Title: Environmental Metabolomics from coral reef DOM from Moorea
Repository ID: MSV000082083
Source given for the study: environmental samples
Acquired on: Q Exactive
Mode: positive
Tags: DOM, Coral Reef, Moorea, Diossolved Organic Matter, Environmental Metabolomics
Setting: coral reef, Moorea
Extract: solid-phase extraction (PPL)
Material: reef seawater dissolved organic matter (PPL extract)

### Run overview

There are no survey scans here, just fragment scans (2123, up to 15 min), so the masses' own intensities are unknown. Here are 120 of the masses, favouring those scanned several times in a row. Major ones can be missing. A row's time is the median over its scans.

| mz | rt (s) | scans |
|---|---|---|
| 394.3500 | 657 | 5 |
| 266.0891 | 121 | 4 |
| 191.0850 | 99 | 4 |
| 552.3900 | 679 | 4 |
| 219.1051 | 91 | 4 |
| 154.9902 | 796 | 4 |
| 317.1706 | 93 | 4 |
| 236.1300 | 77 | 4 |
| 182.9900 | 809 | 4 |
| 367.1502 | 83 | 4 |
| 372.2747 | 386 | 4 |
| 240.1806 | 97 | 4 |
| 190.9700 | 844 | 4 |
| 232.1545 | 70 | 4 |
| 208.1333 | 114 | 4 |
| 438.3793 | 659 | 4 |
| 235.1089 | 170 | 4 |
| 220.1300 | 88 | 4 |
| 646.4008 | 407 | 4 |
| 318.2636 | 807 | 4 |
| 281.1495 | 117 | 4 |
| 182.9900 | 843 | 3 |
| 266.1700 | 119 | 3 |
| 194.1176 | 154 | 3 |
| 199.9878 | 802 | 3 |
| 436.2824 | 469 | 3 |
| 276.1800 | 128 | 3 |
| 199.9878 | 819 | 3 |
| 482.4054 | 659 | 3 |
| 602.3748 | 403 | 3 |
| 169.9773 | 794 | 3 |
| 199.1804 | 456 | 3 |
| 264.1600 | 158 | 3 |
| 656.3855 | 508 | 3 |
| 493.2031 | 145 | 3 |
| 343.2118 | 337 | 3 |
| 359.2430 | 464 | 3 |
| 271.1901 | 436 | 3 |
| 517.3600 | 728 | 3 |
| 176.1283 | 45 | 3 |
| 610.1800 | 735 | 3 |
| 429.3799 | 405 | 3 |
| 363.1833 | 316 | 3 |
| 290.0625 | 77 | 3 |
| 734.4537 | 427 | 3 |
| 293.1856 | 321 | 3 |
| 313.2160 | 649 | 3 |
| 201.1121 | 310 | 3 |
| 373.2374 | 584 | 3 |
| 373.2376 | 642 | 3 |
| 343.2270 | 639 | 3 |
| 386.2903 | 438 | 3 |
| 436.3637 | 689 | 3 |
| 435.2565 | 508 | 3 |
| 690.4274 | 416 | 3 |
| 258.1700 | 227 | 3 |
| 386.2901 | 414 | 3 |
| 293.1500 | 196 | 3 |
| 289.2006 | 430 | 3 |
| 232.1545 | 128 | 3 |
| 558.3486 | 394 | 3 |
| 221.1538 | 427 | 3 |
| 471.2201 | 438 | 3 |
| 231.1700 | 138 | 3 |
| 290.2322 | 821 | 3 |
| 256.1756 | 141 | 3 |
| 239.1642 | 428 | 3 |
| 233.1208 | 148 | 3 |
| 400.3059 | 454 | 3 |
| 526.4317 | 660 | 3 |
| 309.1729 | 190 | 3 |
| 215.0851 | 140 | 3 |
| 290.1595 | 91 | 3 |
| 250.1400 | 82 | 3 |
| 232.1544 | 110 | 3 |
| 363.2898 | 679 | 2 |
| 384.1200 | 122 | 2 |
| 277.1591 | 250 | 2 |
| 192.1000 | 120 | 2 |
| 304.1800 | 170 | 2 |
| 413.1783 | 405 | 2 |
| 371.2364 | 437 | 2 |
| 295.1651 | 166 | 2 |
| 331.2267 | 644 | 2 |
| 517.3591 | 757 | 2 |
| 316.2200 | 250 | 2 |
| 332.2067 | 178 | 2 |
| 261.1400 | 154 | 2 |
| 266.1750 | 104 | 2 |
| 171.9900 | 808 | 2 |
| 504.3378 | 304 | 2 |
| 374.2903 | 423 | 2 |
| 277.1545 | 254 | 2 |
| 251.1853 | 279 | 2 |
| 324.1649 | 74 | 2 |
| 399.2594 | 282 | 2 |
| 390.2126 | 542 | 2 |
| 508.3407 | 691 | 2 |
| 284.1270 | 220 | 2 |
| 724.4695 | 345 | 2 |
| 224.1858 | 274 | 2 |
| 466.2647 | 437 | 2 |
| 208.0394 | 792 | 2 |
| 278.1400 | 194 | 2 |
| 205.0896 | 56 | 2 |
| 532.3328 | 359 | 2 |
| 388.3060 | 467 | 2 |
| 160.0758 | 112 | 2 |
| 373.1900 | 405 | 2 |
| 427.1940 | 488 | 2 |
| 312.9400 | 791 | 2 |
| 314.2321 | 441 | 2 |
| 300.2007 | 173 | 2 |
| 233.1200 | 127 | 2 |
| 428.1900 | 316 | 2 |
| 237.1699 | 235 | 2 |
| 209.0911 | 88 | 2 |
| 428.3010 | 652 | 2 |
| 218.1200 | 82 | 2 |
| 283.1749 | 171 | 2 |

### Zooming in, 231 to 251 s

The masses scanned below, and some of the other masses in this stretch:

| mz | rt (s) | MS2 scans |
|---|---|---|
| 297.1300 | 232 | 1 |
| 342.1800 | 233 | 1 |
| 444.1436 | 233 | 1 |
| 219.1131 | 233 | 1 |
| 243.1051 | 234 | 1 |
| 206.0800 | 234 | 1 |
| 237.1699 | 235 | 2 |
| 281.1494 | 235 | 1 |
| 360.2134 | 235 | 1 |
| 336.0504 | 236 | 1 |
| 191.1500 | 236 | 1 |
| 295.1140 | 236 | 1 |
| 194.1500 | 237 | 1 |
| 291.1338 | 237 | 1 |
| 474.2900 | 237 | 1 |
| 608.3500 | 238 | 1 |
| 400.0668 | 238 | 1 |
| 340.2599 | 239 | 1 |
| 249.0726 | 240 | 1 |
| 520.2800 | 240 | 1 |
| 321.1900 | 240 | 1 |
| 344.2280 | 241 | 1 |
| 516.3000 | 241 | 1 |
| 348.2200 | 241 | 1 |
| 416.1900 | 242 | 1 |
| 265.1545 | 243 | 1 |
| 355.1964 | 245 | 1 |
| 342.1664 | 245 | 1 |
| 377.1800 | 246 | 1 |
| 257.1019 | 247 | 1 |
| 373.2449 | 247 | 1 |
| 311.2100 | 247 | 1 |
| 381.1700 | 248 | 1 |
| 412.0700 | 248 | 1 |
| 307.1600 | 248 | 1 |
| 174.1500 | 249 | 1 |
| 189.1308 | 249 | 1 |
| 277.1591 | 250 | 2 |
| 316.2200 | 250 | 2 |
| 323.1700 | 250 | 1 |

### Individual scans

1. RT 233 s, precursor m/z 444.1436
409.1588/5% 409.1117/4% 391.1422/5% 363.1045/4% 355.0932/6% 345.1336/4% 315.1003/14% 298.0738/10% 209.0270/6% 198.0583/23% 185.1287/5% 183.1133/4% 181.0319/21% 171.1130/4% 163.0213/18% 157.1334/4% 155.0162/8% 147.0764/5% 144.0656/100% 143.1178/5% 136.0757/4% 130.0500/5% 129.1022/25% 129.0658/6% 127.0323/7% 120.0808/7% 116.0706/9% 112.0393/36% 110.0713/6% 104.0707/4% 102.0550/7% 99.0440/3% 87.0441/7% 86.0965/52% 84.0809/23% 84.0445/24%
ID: Precursor loses C5H7NO3 to 315.1003. Candidate ion formulas, none certain: C18H26N3O8S+ 0.69. The first would be C18H25N3O8S as [M+H]+. Under C18H26N3O8S+: assigned product ions: 315.1003 C13H19N2O5S+, 298.0738 C13H16NO5S+, 209.0270 C10H9O3S+, 198.0583 C9H12NO2S+, 185.1287 C9H17N2O2+, 181.0319 C9H9O2S+, 171.1130 C8H15N2O2+, 163.0213 C9H7OS+, 155.0162 C7H7O2S+, 147.0764 C5H11N2O3+, 144.0656 C6H10NO3+, 143.1178 C7H15N2O+, 136.0757 C8H10NO+, 130.0500 C5H8NO3+, 129.1022 C6H13N2O+, 129.0658 C5H9N2O2+, 127.0323 C5H7N2S+, 120.0808 C8H10N+, 116.0706 C5H10NO2+, 112.0393 C5H6NO2+, 110.0713 C5H8N3+, 102.0550 C4H8NO2+, 87.0441 C4H7O2+, 86.0965 C5H12N+, 84.0809 C5H10N+, 84.0445 C4H6NO+. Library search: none.

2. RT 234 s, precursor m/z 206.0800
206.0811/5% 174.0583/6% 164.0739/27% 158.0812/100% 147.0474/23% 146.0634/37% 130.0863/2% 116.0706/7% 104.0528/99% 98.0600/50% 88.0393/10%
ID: Low-mass fragments fit 158.0812 C7H12NO3+, 116.0706 C5H10NO2+, 98.0600 C5H8NO+, 88.0393 C3H6NO2+. Formula: undetermined. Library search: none.

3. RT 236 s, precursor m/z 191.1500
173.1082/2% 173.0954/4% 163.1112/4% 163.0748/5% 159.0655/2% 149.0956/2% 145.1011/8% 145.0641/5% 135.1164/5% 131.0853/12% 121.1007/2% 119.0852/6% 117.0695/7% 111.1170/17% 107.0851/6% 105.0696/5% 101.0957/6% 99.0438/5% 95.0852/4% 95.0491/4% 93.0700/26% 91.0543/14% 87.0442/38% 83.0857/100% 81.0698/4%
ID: Candidate ion formulas, none certain: C7H19N4O2+ 0.27. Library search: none.

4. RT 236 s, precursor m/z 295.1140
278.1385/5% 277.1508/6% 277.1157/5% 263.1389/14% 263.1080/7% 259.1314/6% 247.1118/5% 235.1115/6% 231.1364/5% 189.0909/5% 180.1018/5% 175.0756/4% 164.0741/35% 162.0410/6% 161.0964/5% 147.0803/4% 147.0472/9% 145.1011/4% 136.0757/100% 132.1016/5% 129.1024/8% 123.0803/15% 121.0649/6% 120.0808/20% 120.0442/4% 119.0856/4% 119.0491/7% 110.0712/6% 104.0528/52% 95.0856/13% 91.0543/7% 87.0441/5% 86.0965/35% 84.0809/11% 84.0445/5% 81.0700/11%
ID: Low-mass fragments fit 162.0410 C6H4N5O+, 129.1024 C6H13N2O+, 123.0803 C8H11O+, 121.0649 C8H9O+, 110.0712 C5H8N3+, 95.0856 C7H11+, 91.0543 C7H7+, 86.0965 C5H12N+, 84.0809 C5H10N+, 81.0700 C6H9+. Candidate ion formulas, none certain: C11H23N2O3S2+ 0.08. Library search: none.

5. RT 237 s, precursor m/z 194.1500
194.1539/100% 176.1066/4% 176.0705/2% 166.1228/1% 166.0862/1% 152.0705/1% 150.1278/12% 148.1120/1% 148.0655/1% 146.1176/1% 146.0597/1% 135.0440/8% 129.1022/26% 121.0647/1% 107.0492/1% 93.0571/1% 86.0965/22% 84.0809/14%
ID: Low-mass fragments fit 146.1176 C7H16NO2+, 86.0965 C5H12N+, 84.0809 C5H10N+. Candidate ion formulas, none certain: C7H20N3O3+ 0.21. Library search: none.

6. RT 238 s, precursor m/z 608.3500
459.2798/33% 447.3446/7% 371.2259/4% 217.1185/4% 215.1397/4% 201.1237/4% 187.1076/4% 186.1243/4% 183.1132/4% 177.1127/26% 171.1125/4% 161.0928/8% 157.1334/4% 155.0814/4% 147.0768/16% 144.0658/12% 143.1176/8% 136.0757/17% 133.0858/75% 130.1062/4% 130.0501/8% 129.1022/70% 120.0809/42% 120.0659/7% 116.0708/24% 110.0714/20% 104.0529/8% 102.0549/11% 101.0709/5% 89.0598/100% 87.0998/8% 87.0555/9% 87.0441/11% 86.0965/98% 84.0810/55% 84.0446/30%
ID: Ion formula probably C25H54NO15+. A better scan would help confirm this.
Assigned peaks: 87.0441 = C4H7O2+; 89.0598 = C4H9O2+; 133.0858 = C6H13O3+; 177.1127 = C8H17O4+; 459.2798 = C20H43O11+

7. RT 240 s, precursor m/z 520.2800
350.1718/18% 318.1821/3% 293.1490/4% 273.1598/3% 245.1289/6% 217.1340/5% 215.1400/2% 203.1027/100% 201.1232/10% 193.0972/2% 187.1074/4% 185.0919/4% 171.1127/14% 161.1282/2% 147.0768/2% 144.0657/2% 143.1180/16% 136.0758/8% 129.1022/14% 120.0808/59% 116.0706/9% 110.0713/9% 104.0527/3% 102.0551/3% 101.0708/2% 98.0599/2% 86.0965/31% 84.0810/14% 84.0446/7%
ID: Low-mass fragments fit 171.1127 C8H15N2O2+, 143.1180 C7H15N2O+, 136.0758 C8H10NO+, 129.1022 C6H13N2O+, 120.0808 C8H10N+, 116.0706 C5H10NO2+, 110.0713 C5H8N3+, 86.0965 C5H12N+, 84.0810 C5H10N+, 84.0446 C4H6NO+. Candidate ion formulas, none certain: C30H38N3O5+ 0.32. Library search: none.

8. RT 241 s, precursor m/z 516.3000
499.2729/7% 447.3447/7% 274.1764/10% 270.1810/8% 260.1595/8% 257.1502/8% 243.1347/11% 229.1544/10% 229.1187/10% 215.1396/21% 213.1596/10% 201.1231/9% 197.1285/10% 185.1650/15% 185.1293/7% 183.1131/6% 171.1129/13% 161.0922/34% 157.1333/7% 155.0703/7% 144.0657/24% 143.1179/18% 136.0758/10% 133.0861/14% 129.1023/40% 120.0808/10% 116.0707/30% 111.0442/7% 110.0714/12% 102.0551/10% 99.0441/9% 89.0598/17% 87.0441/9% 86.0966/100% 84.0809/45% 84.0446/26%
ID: Composition C22H46NO12+; not identified further. A better scan would help confirm this.
Assigned peaks: 87.0441 = C4H7O2+; 89.0598 = C4H9O2+; 99.0441 = C5H7O2+; 111.0442 = C6H7O2+; 133.0861 = C6H13O3+; 155.0703 = C8H11O3+; 499.2729 = C22H43O12+ (NH3 lost)

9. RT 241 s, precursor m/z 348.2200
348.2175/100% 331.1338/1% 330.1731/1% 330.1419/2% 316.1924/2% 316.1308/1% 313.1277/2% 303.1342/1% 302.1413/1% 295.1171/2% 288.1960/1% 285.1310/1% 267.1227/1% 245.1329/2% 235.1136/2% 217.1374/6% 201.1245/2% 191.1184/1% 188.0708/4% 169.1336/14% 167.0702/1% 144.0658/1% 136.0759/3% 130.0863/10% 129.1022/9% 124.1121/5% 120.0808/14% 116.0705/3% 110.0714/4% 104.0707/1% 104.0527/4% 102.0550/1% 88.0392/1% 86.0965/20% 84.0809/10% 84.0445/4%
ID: Low-mass fragments fit 144.0658 C6H10NO3+, 136.0759 C8H10NO+, 130.0863 C6H12NO2+, 129.1022 C6H13N2O+, 124.1121 C8H14N+, 120.0808 C8H10N+, 116.0705 C5H10NO2+, 110.0714 C5H8N3+, 104.0707 C4H10NO2+, 102.0550 C4H8NO2+, 88.0392 C3H6NO2+, 86.0965 C5H12N+, 84.0809 C5H10N+, 84.0445 C4H6NO+. Formula: undetermined. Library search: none.

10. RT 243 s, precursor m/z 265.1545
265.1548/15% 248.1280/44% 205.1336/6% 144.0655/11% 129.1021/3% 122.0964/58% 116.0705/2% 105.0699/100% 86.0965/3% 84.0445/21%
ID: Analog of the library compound (NC(=O)CCC(NCCc1ccccc1)C(=O)O); mass difference +14.0157, +CH2. So [M+H]+ of C14H20N2O3. Treat the relationship as a lead only.
Assigned peaks: 84.0445 = C4H6NO+; 105.0699 = C8H9+; 116.0705 = C5H10NO2+; 122.0964 = C8H12N+; 144.0655 = C6H10NO3+; 205.1336 = C12H17N2O+ (C2H4O2 lost); 248.1280 = C14H18NO3+ (NH3 lost); 265.1548 = precursor

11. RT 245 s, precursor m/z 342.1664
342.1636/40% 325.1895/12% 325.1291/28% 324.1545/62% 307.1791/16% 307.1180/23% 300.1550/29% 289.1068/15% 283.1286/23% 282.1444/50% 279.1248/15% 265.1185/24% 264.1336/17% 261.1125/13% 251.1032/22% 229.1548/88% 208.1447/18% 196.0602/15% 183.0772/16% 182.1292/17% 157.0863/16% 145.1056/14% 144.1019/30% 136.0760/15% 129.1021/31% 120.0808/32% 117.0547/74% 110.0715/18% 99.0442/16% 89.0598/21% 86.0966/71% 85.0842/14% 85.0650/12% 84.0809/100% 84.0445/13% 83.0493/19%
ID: Ion formula probably C15H24N3O6+.
Assigned peaks: 83.0493 = C5H7O+; 84.0445 = C4H6NO+; 84.0809 = C5H10N+; 85.0650 = C5H9O+; 86.0966 = C5H12N+; 89.0598 = C4H9O2+; 99.0442 = C5H7O2+; 110.0715 = C5H8N3+; 117.0547 = C5H9O3+; 120.0808 = C8H10N+; 129.1021 = C6H13N2O+; 136.0760 = C8H10NO+; 144.1019 = C7H14NO2+; 157.0863 = C8H13O3+; 182.1292 = C9H16N3O+; 183.0772 = C8H11N2O3+; 196.0602 = C9H10NO4+; 208.1447 = C11H18N3O+; 229.1548 = C11H21N2O3+; 251.1032 = C12H15N2O4+ (C3H9NO2 lost); 264.1336 = C13H18N3O3+ (C2H6O3 lost); 265.1185 = C13H17N2O4+ (C2H7NO2 lost); 282.1444 = C13H20N3O4+ (C2H4O2 lost); 283.1286 = C13H19N2O5+ (C2H5NO lost); 300.1550 = C13H22N3O5+ (C2H2O lost); 324.1545 = C15H22N3O5+ (H2O lost); 342.1636 = precursor

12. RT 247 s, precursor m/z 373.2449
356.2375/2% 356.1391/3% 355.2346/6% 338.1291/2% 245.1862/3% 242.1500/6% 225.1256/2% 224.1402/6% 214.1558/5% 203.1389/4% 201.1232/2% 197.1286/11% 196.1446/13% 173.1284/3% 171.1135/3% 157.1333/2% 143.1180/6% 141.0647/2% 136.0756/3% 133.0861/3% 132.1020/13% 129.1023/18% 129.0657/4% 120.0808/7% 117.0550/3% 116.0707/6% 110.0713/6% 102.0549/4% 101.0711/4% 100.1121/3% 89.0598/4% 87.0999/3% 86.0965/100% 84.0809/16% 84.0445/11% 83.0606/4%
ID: Ion C17H33N4O5+, likely [M+H]+ of C17H32N4O5; structure open. Likely class: Polypeptides.
Assigned peaks: 84.0445 = C4H6NO+; 84.0809 = C5H10N+; 86.0965 = C5H12N+; 110.0713 = C5H8N3+; 116.0707 = C5H10NO2+; 120.0808 = C8H10N+; 129.1023 = C6H13N2O+; 132.1020 = C6H14NO2+; 143.1180 = C7H15N2O+; 196.1446 = C10H18N3O+; 197.1286 = C10H17N2O2+; 203.1389 = C9H19N2O3+; 214.1558 = C10H20N3O2+; 224.1402 = C11H18N3O2+; 242.1500 = C11H20N3O3+; 355.2346 = C17H31N4O4+ (H2O lost)

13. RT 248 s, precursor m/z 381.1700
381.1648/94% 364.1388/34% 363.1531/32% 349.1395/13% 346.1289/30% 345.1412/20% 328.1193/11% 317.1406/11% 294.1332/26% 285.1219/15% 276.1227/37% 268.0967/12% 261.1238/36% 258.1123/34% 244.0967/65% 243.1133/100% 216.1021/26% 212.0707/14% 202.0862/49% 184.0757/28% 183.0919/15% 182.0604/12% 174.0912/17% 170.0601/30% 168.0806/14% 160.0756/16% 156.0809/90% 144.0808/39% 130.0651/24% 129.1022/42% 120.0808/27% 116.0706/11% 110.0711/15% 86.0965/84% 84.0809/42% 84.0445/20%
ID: Probably not a sample metabolite as such: calcium adduct ion, CaC17H29N2O5+.

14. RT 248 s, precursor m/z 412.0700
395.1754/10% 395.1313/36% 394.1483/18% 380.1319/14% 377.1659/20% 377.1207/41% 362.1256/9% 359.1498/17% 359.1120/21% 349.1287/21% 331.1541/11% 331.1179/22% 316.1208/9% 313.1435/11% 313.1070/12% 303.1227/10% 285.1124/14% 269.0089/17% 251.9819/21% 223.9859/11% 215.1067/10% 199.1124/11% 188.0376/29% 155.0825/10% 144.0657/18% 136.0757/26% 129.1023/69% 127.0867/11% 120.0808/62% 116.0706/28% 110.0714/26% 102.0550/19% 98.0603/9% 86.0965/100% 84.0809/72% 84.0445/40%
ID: Low-mass fragments fit 144.0657 C6H10NO3+, 136.0757 C8H10NO+, 129.1023 C6H13N2O+, 127.0867 C6H11N2O+, 120.0808 C8H10N+, 116.0706 C5H10NO2+, 110.0714 C5H8N3+, 102.0550 C4H8NO2+, 98.0603 C5H8NO+, 86.0965 C5H12N+, 84.0809 C5H10N+, 84.0445 C4H6NO+. Formula: undetermined. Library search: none.

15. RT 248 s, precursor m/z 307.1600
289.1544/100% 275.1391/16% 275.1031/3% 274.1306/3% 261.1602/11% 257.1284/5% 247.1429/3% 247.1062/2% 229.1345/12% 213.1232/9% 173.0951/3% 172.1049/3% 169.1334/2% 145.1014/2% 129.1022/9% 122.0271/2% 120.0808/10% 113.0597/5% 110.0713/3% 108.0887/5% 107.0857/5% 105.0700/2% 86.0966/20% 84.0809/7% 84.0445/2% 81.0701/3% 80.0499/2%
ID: Low-mass fragments fit 129.1022 C6H13N2O+, 120.0808 C8H10N+, 86.0966 C5H12N+, 84.0809 C5H10N+. Formula: undetermined. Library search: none.

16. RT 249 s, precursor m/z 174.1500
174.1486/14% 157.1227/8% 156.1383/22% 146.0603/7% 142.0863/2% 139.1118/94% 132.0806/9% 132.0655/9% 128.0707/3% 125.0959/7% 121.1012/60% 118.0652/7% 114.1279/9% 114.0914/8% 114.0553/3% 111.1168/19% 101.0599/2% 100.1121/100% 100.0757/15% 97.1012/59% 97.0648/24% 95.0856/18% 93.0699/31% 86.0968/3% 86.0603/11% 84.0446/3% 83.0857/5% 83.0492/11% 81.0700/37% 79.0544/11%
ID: Precursor loses H2O + NH3 to 139.1118. Low-mass fragments fit 157.1227 C9H17O2+, 156.1383 C9H18NO+, 114.1279 C7H16N+, 114.0914 C6H12NO+, 111.1168 C8H15+, 100.1121 C6H14N+, 100.0757 C5H10NO+, 97.1012 C7H13+, 86.0603 C4H8NO+. Formula: undetermined. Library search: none.

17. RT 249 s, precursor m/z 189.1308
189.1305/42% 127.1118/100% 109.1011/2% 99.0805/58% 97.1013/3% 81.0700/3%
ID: Ion C10H21OS+, likely [M]+ of C10H21OS; structure open.
Assigned peaks: 99.0805 = C6H11O+ (C4H10S lost); 127.1118 = C8H15O+ (C2H6S lost); 189.1305 = precursor
Candidates for C10H21OS [M]+, with the chance of each: CCCCCC(=O)CC[S+](C)C (in silico) 0.15; something else 0.85

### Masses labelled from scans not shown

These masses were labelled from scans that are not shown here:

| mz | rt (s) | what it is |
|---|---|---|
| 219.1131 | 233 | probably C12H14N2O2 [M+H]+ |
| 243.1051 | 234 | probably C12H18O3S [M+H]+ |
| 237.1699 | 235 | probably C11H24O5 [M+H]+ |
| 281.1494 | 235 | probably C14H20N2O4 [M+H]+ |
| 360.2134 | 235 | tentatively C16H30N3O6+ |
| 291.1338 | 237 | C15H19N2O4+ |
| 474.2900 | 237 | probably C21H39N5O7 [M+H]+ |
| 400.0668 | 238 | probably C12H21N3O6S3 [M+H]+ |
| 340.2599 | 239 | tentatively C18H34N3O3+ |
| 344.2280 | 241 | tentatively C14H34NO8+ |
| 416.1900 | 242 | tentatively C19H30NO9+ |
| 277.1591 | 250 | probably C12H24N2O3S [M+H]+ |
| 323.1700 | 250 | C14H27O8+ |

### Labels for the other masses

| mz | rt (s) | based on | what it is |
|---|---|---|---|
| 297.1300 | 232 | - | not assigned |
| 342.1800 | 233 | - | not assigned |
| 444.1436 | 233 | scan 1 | not assigned |
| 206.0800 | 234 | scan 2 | not assigned |
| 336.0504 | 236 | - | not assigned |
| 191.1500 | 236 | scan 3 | not assigned |
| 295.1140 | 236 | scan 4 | not assigned |
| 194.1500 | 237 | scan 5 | not assigned |
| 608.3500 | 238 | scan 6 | tentatively C25H54NO15+ |
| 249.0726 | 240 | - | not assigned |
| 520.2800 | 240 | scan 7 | not assigned |
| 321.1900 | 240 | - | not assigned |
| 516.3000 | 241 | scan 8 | probably C22H46NO12+ |
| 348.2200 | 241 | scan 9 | not assigned |
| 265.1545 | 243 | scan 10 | probably C14H20N2O3 [M+H]+ |
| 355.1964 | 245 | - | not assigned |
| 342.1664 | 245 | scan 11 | tentatively C15H24N3O6+ |
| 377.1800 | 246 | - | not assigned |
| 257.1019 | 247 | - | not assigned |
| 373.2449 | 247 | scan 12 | probably C17H32N4O5 [M+H]+ |
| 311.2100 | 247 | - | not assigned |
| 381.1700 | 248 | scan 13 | probably a calcium adduct ion |
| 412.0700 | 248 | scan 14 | not assigned |
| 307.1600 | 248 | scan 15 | not assigned |
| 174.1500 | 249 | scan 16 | not assigned |
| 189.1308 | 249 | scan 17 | probably C10H21OS [M]+ |
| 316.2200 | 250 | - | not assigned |